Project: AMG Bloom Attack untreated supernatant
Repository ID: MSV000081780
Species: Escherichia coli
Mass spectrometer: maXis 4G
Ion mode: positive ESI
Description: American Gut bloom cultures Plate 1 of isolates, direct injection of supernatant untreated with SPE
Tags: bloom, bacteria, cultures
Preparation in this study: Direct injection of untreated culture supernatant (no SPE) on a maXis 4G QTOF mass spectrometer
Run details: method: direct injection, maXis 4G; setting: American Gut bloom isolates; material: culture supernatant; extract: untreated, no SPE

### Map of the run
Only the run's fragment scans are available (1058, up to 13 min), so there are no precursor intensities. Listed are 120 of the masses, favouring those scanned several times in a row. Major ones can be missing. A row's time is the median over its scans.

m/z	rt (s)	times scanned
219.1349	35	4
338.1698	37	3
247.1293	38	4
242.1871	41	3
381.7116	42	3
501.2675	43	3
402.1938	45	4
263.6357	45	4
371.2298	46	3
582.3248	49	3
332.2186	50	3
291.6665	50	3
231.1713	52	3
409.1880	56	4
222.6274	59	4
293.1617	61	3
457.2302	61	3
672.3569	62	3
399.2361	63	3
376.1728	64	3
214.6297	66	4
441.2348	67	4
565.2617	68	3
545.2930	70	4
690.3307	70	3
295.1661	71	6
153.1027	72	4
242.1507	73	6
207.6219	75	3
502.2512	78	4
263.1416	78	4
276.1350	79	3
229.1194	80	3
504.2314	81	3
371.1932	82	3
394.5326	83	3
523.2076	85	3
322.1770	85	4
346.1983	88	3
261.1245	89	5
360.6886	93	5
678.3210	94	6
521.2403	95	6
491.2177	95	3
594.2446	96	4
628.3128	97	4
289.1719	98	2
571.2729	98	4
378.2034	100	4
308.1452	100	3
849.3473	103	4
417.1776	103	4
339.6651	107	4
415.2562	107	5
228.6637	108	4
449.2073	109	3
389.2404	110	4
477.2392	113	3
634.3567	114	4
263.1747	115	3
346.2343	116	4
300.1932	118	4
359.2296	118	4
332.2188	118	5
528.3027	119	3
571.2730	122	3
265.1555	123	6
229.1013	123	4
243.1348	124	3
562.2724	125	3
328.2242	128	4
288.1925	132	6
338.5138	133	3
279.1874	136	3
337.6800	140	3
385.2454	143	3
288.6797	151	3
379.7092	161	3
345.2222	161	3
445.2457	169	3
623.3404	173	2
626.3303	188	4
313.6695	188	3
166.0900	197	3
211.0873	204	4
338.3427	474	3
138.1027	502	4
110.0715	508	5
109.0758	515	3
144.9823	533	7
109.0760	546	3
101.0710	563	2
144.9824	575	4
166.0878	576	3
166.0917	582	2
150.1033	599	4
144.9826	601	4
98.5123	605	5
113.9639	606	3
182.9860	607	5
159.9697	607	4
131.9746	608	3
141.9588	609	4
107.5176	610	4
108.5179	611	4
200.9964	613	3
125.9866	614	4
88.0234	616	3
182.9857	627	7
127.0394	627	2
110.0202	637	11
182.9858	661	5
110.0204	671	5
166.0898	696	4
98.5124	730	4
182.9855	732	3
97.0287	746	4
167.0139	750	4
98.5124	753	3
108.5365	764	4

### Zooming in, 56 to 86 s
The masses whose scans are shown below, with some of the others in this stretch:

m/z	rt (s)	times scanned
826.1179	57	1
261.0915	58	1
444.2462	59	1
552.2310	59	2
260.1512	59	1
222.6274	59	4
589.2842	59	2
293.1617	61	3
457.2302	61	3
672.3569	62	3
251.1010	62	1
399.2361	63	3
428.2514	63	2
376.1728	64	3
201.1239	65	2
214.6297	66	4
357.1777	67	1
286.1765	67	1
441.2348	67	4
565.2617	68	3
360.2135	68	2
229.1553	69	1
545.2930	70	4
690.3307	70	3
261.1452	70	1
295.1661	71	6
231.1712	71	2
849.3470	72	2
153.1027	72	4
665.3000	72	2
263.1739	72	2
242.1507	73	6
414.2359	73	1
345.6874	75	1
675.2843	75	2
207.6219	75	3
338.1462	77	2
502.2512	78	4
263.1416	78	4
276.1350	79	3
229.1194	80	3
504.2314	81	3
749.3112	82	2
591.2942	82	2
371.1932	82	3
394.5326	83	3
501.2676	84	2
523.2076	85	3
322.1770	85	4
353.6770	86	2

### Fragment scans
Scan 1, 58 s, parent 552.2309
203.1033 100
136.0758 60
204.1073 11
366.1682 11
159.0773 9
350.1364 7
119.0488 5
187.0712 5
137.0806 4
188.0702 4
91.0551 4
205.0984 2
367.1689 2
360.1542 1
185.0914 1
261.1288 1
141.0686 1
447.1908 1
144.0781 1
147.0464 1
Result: Tentatively CC(NC(=O)C(N)CC(=O)O)C(=O)NC(Cc1ccc(O)cc1)C(=O)N1CCCC1C(=O)NC(CO)C(=O)O or a related isomer (C24H33N5O10, [M+H]+). Likely class: Polypeptides.
Peak assignments: 350.1364 C16H20N3O6+; 203.1033 C8H15N2O4+; 188.0702 C11H10NO2+; 187.0712 C7H11N2O4+; 159.0773 C6H11N2O3+; 136.0758 C8H10NO+; 119.0488 C8H7O+

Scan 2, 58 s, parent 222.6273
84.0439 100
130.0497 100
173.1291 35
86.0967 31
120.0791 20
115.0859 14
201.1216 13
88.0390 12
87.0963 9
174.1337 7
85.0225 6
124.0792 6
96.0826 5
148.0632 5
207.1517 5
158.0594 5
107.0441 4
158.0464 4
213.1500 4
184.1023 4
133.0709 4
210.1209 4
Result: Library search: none. No formula scored well.

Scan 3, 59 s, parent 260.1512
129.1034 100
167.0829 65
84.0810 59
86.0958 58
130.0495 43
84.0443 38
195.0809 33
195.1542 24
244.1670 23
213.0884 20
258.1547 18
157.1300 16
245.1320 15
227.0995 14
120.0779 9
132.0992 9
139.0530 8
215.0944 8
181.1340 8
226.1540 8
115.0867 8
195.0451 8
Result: Tentative composition C12H22NO5+. This spectrum alone may not be enough to confirm it. Much of the strong signal is not assigned to this ion.

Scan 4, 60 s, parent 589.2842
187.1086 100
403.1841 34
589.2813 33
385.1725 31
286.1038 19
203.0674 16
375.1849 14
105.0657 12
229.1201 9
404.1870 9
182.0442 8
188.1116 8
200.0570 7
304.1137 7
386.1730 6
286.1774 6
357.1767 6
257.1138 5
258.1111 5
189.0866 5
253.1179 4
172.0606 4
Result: Ion C24H41N6O11+, likely [M+H]+ of C24H40N6O11; structure open.
Structure candidates for C24H40N6O11 [M+H]+, most likely first: 0.11 CC(NC(=O)C1CCCN1C(=O)C(NC(=O)C(NC(=O)C(CC(=O)O)NC(=O)C(N)CO)C(C)O)C(C)C)C(=O)O (in silico); 0.89 something else
Peak assignments: 589.2813 C24H41N6O11+ precursor; 403.1841 C16H27N4O8+; 286.1774 C13H24N3O4+; 286.1038 C11H16N3O6+; 253.1179 C12H17N2O4+; 200.0570 C9H6N5O+; 189.0866 C7H13N2O4+; 187.1086 C8H15N2O3+; 182.0442 C8H8NO4+; 105.0657 C3H9N2O2+

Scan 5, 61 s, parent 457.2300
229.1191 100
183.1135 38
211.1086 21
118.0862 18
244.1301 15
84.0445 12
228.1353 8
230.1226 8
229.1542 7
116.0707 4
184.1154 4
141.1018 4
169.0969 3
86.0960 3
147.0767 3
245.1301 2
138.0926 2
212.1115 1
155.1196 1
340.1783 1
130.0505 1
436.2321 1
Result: Tentatively Pyroglutamylvaline, CC(C)C(NC(=O)C1CCC(=O)N1)C(=O)O or a related isomer (C10H16N2O4, [2M+H]+). Likely class: Carboxylic acids and derivatives. Another ion of the same compound would help confirm this.
Peak assignments: 244.1301 C10H18N3O4+; 229.1542 C11H21N2O3+; 229.1191 C10H17N2O4+; 228.1353 C10H18N3O3+; 211.1086 C10H15N2O3+; 183.1135 C9H15N2O2+; 118.0862 C5H12NO2+; 116.0707 C5H10NO2+; 84.0445 C4H6NO+

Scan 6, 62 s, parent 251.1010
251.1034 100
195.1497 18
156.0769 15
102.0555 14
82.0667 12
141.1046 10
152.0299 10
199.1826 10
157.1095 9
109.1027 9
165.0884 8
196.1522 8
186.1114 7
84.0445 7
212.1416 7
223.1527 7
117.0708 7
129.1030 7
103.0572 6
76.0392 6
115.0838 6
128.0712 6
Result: Appears at about the same time as scan 5, and the two masses fit one molecule, C10H16N2O4, as [2M+H]+ there and [M+Na]+ here. Without that clue: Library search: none. No formula scored well. By mass alone: 129.1030 C6H13N2O+, 128.0712 C6H10NO2+, 102.0555 C4H8NO2+, 84.0445 C4H6NO+, 76.0392 C2H6NO2+. Often a marker: 84.0445 (glutamate or glutamine fragment); isomers are possible.

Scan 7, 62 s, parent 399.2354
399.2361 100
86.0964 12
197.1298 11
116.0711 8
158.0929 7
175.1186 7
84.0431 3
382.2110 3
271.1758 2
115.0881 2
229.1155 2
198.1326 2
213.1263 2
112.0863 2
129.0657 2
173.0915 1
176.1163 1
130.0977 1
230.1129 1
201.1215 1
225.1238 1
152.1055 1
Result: Ion C17H31N6O5+, likely [M+H]+ of C17H30N6O5; structure open.
Structure candidates for C17H30N6O5 [M+H]+, most likely first: 0.13 CC(C)CC(NC(=O)C1CCC(=O)N1)C(=O)NC(CCCN=C(N)N)C(=O)O; 0.08 Pyroglutamylisoleucylarginine, CCC(C)C(NC(=O)C1CCC(=O)N1)C(=O)NC(CCCN=C(N)N)C(=O)O; 0.79 something else
Peak assignments: 399.2361 C17H31N6O5+ precursor; 382.2110 C17H28N5O5+ (NH3 lost); 271.1758 C12H23N4O3+; 230.1129 C9H16N3O4+; 225.1238 C11H17N2O3+; 213.1263 C13H15N3+•; 197.1298 C10H17N2O2+; 175.1186 C6H15N4O2+; 173.0915 C7H13N2O3+; 158.0929 C6H12N3O2+; 130.0977 C5H12N3O+; 129.0657 C5H9N2O2+; 116.0711 C5H10NO2+; 112.0863 C5H10N3+; 86.0964 C5H12N+

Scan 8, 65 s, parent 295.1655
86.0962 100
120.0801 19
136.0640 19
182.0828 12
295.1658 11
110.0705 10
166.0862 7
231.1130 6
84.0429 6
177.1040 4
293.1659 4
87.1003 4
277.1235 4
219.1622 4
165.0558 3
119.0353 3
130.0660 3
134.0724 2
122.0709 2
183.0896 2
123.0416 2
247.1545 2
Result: [M+H]+ of C15H22N2O4; probably H-Leu-Tyr-OH, CC(C)CC(N)C(=O)NC(Cc1ccc(O)cc1)C(=O)O or a near isomer. Likely class: Carboxylic acids and derivatives.
Structure candidates for C15H22N2O4 [M+H]+, most likely first: 0.20 H-Leu-Tyr-OH, CC(C)CC(N)C(=O)NC(Cc1ccc(O)cc1)C(=O)O; 0.10 Ile-Tyr, CCC(C)C(N)C(=O)NC(Cc1ccc(O)cc1)C(=O)O; 0.70 something else
Peak assignments: 295.1658 C15H23N2O4+ precursor; 231.1130 C13H15N2O2+; 166.0862 C9H12NO2+; 136.0640 C7H8N2O+•; 120.0801 C8H10N+; 86.0962 C5H12N+

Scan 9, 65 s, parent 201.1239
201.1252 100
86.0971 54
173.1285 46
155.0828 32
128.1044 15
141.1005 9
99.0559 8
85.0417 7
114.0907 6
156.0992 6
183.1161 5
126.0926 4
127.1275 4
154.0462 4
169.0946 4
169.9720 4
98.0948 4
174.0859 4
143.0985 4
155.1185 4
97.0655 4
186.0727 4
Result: Ion C9H17N2O3+, likely [M+H]+ of C9H16N2O3; structure open. Likely class: Carboxylic acids and derivatives. This scan alone may not settle the call.
Peak assignments: 201.1252 C9H17N2O3+ precursor; 173.1285 C8H17N2O2+ (CO lost); 155.1185 C8H15N2O+ (CH2O2 lost); 126.0926 C7H12NO+ (C2H5NO2 lost); 114.0907 C6H12NO+ (C3H5NO2 lost); 99.0559 C4H7N2O+; 97.0655 C6H9O+; 86.0971 C5H12N+

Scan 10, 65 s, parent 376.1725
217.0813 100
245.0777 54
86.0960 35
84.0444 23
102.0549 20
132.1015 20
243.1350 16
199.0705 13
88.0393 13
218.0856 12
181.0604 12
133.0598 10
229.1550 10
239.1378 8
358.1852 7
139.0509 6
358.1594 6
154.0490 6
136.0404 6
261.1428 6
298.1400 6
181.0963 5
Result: Tentatively Asp-Ile-Glu, CCC(C)C(NC(=O)C(N)CC(=O)O)C(=O)NC(CCC(=O)O)C(=O)O or a related isomer (C15H25N3O8, [M+H]+).
Peak assignments: 358.1594 C15H24N3O7+ (H2O lost); 298.1400 C13H20N3O5+ (C2H6O3 lost); 245.0777 C9H13N2O6+; 243.1350 C11H19N2O4+; 239.1378 C12H19N2O3+; 229.1550 C11H21N2O3+; 217.0813 C8H13N2O5+; 199.0705 C8H11N2O4+; 181.0963 C9H13N2O2+; 181.0604 C8H9N2O3+; 139.0509 C6H7N2O2+; 136.0404 C7H6NO2+; 132.1015 C6H14NO2+; 102.0549 C4H8NO2+; 88.0393 C3H6NO2+; 86.0960 C5H12N+; 84.0444 C4H6NO+

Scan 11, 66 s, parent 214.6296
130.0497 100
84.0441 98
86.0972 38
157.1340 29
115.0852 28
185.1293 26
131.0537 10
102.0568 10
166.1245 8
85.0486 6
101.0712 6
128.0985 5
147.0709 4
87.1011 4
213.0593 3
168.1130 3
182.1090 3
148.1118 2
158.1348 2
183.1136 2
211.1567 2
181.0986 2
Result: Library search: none. No formula scored well.

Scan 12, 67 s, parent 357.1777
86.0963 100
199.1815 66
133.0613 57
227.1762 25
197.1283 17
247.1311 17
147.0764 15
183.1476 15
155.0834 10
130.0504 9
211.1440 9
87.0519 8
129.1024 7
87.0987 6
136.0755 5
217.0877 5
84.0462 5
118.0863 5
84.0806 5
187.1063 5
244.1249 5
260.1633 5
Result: Tentative composition C15H25N4O6+.
Peak assignments: 247.1311 C13H17N3O2+•; 227.1762 C12H23N2O2+; 211.1440 C11H19N2O2+; 199.1815 C11H23N2O+; 197.1283 C10H17N2O2+; 147.0764 C5H11N2O3+; 136.0755 C8H10NO+; 133.0613 C4H9N2O3+; 130.0504 C5H8NO3+; 129.1024 C6H13N2O+; 118.0863 C5H12NO2+; 86.0963 C5H12N+; 84.0806 C5H10N+

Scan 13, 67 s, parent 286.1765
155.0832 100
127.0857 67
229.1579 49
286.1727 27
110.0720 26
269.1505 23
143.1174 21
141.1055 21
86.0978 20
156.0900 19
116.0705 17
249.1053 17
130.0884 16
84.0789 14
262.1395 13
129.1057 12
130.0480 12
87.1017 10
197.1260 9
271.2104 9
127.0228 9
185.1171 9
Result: Ion C13H24N3O4+, likely [M+H]+ of C13H23N3O4; structure open. Much of the strong signal is not assigned to this ion.

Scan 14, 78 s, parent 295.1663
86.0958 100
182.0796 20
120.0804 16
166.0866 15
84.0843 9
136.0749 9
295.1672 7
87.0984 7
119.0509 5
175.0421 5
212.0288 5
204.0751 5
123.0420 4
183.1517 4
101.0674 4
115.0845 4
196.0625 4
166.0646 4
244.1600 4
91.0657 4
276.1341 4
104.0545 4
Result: Ion C15H23N2O4+, likely [M+H]+ of C15H22N2O4; structure open. This scan alone may not settle the call.
Structure candidates for C15H22N2O4 [M+H]+, most likely first: 0.18 H-Leu-Tyr-OH, CC(C)CC(N)C(=O)NC(Cc1ccc(O)cc1)C(=O)O; 0.06 Ile-Tyr, CCC(C)C(N)C(=O)NC(Cc1ccc(O)cc1)C(=O)O; 0.76 something else
Peak assignments: 295.1672 C15H23N2O4+ precursor; 166.0866 C9H12NO2+; 136.0749 C8H10NO+; 120.0804 C8H10N+; 86.0958 C5H12N+

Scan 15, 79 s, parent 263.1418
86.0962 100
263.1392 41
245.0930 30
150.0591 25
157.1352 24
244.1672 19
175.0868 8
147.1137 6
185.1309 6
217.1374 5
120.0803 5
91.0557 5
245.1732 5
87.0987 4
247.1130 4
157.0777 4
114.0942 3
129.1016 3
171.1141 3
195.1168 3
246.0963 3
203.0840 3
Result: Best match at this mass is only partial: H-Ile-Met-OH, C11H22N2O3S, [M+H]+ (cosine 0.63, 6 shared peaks). Ranked ion formulas (unconfirmed): C11H23N2O3S+ 0.35. By mass alone: 86.0962 C5H12N+. Often a marker: 86.0962 (leucine or isoleucine immonium); isomers are possible.

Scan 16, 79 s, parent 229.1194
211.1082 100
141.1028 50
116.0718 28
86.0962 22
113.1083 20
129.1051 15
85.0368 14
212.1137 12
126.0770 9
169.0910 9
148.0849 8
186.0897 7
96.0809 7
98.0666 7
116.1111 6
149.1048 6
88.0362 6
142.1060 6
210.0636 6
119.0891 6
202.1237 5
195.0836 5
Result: Ion C10H17N2O4+, likely [M+H]+ of C10H16N2O4; structure open.
Peak assignments: 211.1082 C10H15N2O3+ (H2O lost); 141.1028 C7H13N2O+ (C3H4O3 lost); 116.0718 C5H10NO2+; 113.1083 C6H13N2+; 96.0809 C6H10N+; 86.0962 C5H12N+

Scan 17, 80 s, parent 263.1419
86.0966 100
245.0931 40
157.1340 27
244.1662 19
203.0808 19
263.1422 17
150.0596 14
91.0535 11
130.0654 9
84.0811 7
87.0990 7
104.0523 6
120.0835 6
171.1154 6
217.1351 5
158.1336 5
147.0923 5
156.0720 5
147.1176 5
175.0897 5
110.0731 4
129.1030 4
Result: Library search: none. No formula scored well. By mass alone: 157.1340 C8H17N2O+, 86.0966 C5H12N+, 84.0811 C5H10N+. Often a marker: 86.0966 (leucine or isoleucine immonium); isomers are possible.

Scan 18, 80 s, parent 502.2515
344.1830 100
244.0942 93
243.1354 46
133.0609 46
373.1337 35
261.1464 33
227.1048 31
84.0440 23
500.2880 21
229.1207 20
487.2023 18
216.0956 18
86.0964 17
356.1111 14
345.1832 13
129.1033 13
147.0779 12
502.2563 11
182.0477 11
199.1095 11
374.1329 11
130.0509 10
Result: Ion C21H36N5O9+, likely [M+H]+ of C21H35N5O9; structure open. Likely class: Polypeptides. This scan alone may not settle the call.
Structure candidates for C21H35N5O9 [M+H]+, most likely first: 0.17 CC(N)C(=O)NC(CO)C(=O)N1CCCC1C(=O)NC(CCC(=O)O)C(=O)NC(C(=O)O)C(C)C (in silico); 0.83 something else
Peak assignments: 502.2563 C21H36N5O9+ precursor; 373.1337 C14H21N4O8+; 345.1832 C19H25N2O4+; 344.1830 C15H26N3O6+; 261.1464 C11H21N2O5+; 244.0942 C9H14N3O5+; 243.1354 C11H19N2O4+; 229.1207 C13H15N3O+•; 227.1048 C13H13N3O+•; 199.1095 C12H13N3+•; 182.0477 C11H6N2O+•; 133.0609 C4H9N2O3+; 130.0509 C5H8NO3+; 129.1033 C6H13N2O+; 86.0964 C5H12N+; 84.0440 C4H6NO+

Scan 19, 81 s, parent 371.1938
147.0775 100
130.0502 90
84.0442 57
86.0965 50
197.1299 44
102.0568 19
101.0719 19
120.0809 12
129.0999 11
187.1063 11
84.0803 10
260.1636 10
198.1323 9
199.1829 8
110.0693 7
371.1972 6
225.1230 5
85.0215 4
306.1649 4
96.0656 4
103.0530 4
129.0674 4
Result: Ion C16H27N4O6+, likely [M+H]+ of C16H26N4O6; structure open. Likely class: Carboxylic acids and derivatives.
Structure candidates for C16H26N4O6 [M+H]+, most likely first: 0.07 CC(C)CC(NC(=O)C1CCC(=O)N1)C(=O)NC(CCC(N)=O)C(=O)O (in silico); 0.05 CCC(C)C(NC(=O)C1CCC(=O)N1)C(=O)NC(CCC(N)=O)C(=O)O (in silico); 0.88 something else
Peak assignments: 371.1972 C16H27N4O6+ precursor; 306.1649 C12H24N3O6+ (C4H3N lost); 225.1230 C11H17N2O3+; 197.1299 C10H17N2O2+; 147.0775 C5H11N2O3+; 130.0502 C5H8NO3+; 120.0809 C8H10N+; 101.0719 C4H9N2O+; 86.0965 C5H12N+; 84.0803 C5H10N+; 84.0442 C4H6NO+

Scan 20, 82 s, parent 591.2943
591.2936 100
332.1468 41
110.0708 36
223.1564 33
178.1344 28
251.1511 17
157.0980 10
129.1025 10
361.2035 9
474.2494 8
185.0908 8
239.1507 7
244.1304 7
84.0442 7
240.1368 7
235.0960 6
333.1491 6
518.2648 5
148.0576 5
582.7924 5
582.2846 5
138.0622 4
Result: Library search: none. No formula scored well. By mass alone: 110.0708 C5H8N3+, 84.0442 C4H6NO+. Often a marker: 110.0708 (histidine immonium), 84.0442 (glutamate or glutamine fragment); isomers are possible.

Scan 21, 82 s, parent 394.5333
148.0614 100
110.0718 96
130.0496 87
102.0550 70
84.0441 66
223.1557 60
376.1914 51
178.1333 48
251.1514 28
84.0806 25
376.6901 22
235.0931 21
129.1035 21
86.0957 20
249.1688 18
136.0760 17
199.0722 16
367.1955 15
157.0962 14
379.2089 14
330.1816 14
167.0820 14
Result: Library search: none. No formula scored well. By mass alone: 130.0496 C5H8NO3+, 129.1035 C6H13N2O+, 102.0550 C4H8NO2+, 86.0957 C5H12N+, 84.0806 C5H10N+, 84.0441 C4H6NO+. Often a marker: 86.0957 (leucine or isoleucine immonium), 84.0806 (lysine or pipecolate immonium), 84.0441 (glutamate or glutamine fragment); isomers are possible.

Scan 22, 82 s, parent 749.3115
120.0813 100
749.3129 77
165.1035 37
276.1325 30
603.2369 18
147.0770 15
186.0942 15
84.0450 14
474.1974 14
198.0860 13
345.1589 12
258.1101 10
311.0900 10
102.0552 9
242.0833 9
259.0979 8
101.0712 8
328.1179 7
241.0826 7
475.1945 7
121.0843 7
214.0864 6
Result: Ion C32H45N8O13+, likely [M+H]+ of C32H44N8O13; structure open.
Structure candidates, most likely first: 0.17 C=C(NC(=O)C(CCC(N)=O)NC(=O)C(N)Cc1ccccc1)C(=O)NC(CCC(=O)O)C(=O)NC(CCC(=O)O)C(=O)NC(CCC(N)=O)C(=O)O as [M+H]+ (in silico); 0.07 NC(=O)CCC(NC(=O)C(CCC(=O)O)NC(=O)C(CCC(=O)O)NC(=O)C(CO)NC(=O)C(CCC(N)=O)NC(=O)C(N)Cc1ccccc1)C(=O)O as [M+H-H2O]+; 0.76 something else
Peak assignments: 749.3129 C32H45N8O13+ precursor; 603.2369 C22H35N8O12+; 214.0864 C13H12NO2+; 165.1035 C9H13N2O+; 147.0770 C5H11N2O3+; 120.0813 C8H10N+; 102.0552 C4H8NO2+; 101.0712 C4H9N2O+; 84.0450 C4H6NO+

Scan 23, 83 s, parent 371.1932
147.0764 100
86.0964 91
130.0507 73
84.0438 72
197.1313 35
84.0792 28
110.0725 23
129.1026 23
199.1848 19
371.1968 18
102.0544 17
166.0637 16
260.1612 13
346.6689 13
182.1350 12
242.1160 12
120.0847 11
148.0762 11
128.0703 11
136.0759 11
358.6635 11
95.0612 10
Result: Tentative composition C16H27N4O6+.
Peak assignments: 371.1968 C16H27N4O6+ precursor; 260.1612 C11H22N3O4+; 166.0637 C9H10O3+•; 148.0762 C9H10NO+; 147.0764 C5H11N2O3+; 136.0759 C8H10NO+; 130.0507 C5H8NO3+; 129.1026 C6H13N2O+; 128.0703 C6H10NO2+; 102.0544 C4H8NO2+; 95.0612 C5H7N2+; 86.0964 C5H12N+; 84.0438 C4H6NO+

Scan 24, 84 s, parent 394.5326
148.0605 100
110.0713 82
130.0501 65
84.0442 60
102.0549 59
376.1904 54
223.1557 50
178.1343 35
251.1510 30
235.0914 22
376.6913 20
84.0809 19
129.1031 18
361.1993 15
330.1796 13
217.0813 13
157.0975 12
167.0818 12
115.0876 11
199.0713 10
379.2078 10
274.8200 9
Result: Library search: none. No formula scored well. By mass alone: 130.0501 C5H8NO3+, 129.1031 C6H13N2O+, 115.0876 C5H11N2O+, 102.0549 C4H8NO2+, 84.0809 C5H10N+, 84.0442 C4H6NO+. Often a marker: 84.0809 (lysine or pipecolate immonium), 84.0442 (glutamate or glutamine fragment); isomers are possible.

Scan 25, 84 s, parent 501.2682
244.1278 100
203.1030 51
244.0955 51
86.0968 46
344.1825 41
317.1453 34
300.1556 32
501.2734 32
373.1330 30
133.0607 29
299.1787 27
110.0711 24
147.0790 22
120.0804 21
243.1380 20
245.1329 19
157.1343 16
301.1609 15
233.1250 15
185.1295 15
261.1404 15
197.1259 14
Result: Ion C21H37N6O8+, likely [M+H]+ of C21H36N6O8; structure open. This scan alone may not settle the call.
Peak assignments: 501.2734 C21H37N6O8+ precursor; 344.1825 C15H26N3O6+; 317.1453 C12H21N4O6+; 300.1556 C13H22N3O5+; 261.1404 C18H17N2+; 244.1278 C8H16N6O3+•; 243.1380 C16H19O2+; 233.1250 C8H17N4O4+; 197.1259 C5H17N4O4+; 185.1295 C9H17N2O2+; 157.1343 C8H17N2O+; 147.0790 C8H9N3+•; 133.0607 C4H9N2O3+; 120.0804 C8H10N+; 110.0711 C5H8N3+; 86.0968 C5H12N+

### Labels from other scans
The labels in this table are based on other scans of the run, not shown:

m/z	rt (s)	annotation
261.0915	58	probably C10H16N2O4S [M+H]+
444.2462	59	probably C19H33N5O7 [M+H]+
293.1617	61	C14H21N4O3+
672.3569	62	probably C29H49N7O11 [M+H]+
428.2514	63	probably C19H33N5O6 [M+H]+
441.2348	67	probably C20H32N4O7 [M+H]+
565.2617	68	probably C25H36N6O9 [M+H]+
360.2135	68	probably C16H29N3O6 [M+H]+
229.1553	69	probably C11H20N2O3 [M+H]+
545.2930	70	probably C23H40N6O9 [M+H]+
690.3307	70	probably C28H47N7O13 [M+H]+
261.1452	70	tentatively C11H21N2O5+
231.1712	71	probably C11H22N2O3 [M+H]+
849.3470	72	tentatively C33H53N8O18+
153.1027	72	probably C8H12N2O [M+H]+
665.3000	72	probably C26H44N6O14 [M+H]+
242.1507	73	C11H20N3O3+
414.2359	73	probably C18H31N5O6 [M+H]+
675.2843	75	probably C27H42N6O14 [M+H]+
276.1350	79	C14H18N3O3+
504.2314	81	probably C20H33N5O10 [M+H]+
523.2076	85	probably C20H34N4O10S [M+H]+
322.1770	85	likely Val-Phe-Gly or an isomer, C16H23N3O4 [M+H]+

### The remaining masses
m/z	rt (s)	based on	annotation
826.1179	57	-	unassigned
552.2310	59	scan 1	tentatively CC(NC(=O)C(N)CC(=O)O)C(=O)NC(Cc1ccc(O)cc1)C(=O)N1CCCC1C(=O)NC(CO)C(=O)O or an isomer, C24H33N5O10 [M+H]+
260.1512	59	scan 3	tentatively C12H22NO5+ (the spectrum may be mixed)
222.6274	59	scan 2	unassigned
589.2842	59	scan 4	probably C24H40N6O11 [M+H]+
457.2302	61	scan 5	tentatively Pyroglutamylvaline or an isomer, C10H16N2O4 [2M+H]+
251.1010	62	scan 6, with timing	probably [M+Na]+ of the molecule that gives 457.2302 (tentatively Pyroglutamylvaline or an isomer)
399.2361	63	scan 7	probably C17H30N6O5 [M+H]+
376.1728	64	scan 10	tentatively Asp-Ile-Glu or an isomer, C15H25N3O8 [M+H]+
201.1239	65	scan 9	probably C9H16N2O3 [M+H]+
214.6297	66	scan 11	unassigned
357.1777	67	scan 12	tentatively C15H25N4O6+
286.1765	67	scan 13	probably C13H23N3O4 [M+H]+ (the spectrum may be mixed)
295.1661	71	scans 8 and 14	likely H-Leu-Tyr-OH or an isomer, C15H22N2O4 [M+H]+
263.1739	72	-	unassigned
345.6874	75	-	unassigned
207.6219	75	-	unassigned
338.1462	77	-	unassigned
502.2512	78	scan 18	probably C21H35N5O9 [M+H]+
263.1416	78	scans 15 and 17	unassigned
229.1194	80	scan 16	probably C10H16N2O4 [M+H]+
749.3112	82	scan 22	probably C32H44N8O13 [M+H]+
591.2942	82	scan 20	unassigned
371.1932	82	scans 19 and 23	probably C16H26N4O6 [M+H]+
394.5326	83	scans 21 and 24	unassigned
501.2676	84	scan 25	probably C21H36N6O8 [M+H]+
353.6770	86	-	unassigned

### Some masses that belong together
- At 61 s, 2 masses probably come from one molecule, tentatively Pyroglutamylvaline or an isomer (C10H16N2O4): 457.2302 [2M+H]+ and 251.1010 [M+Na]+.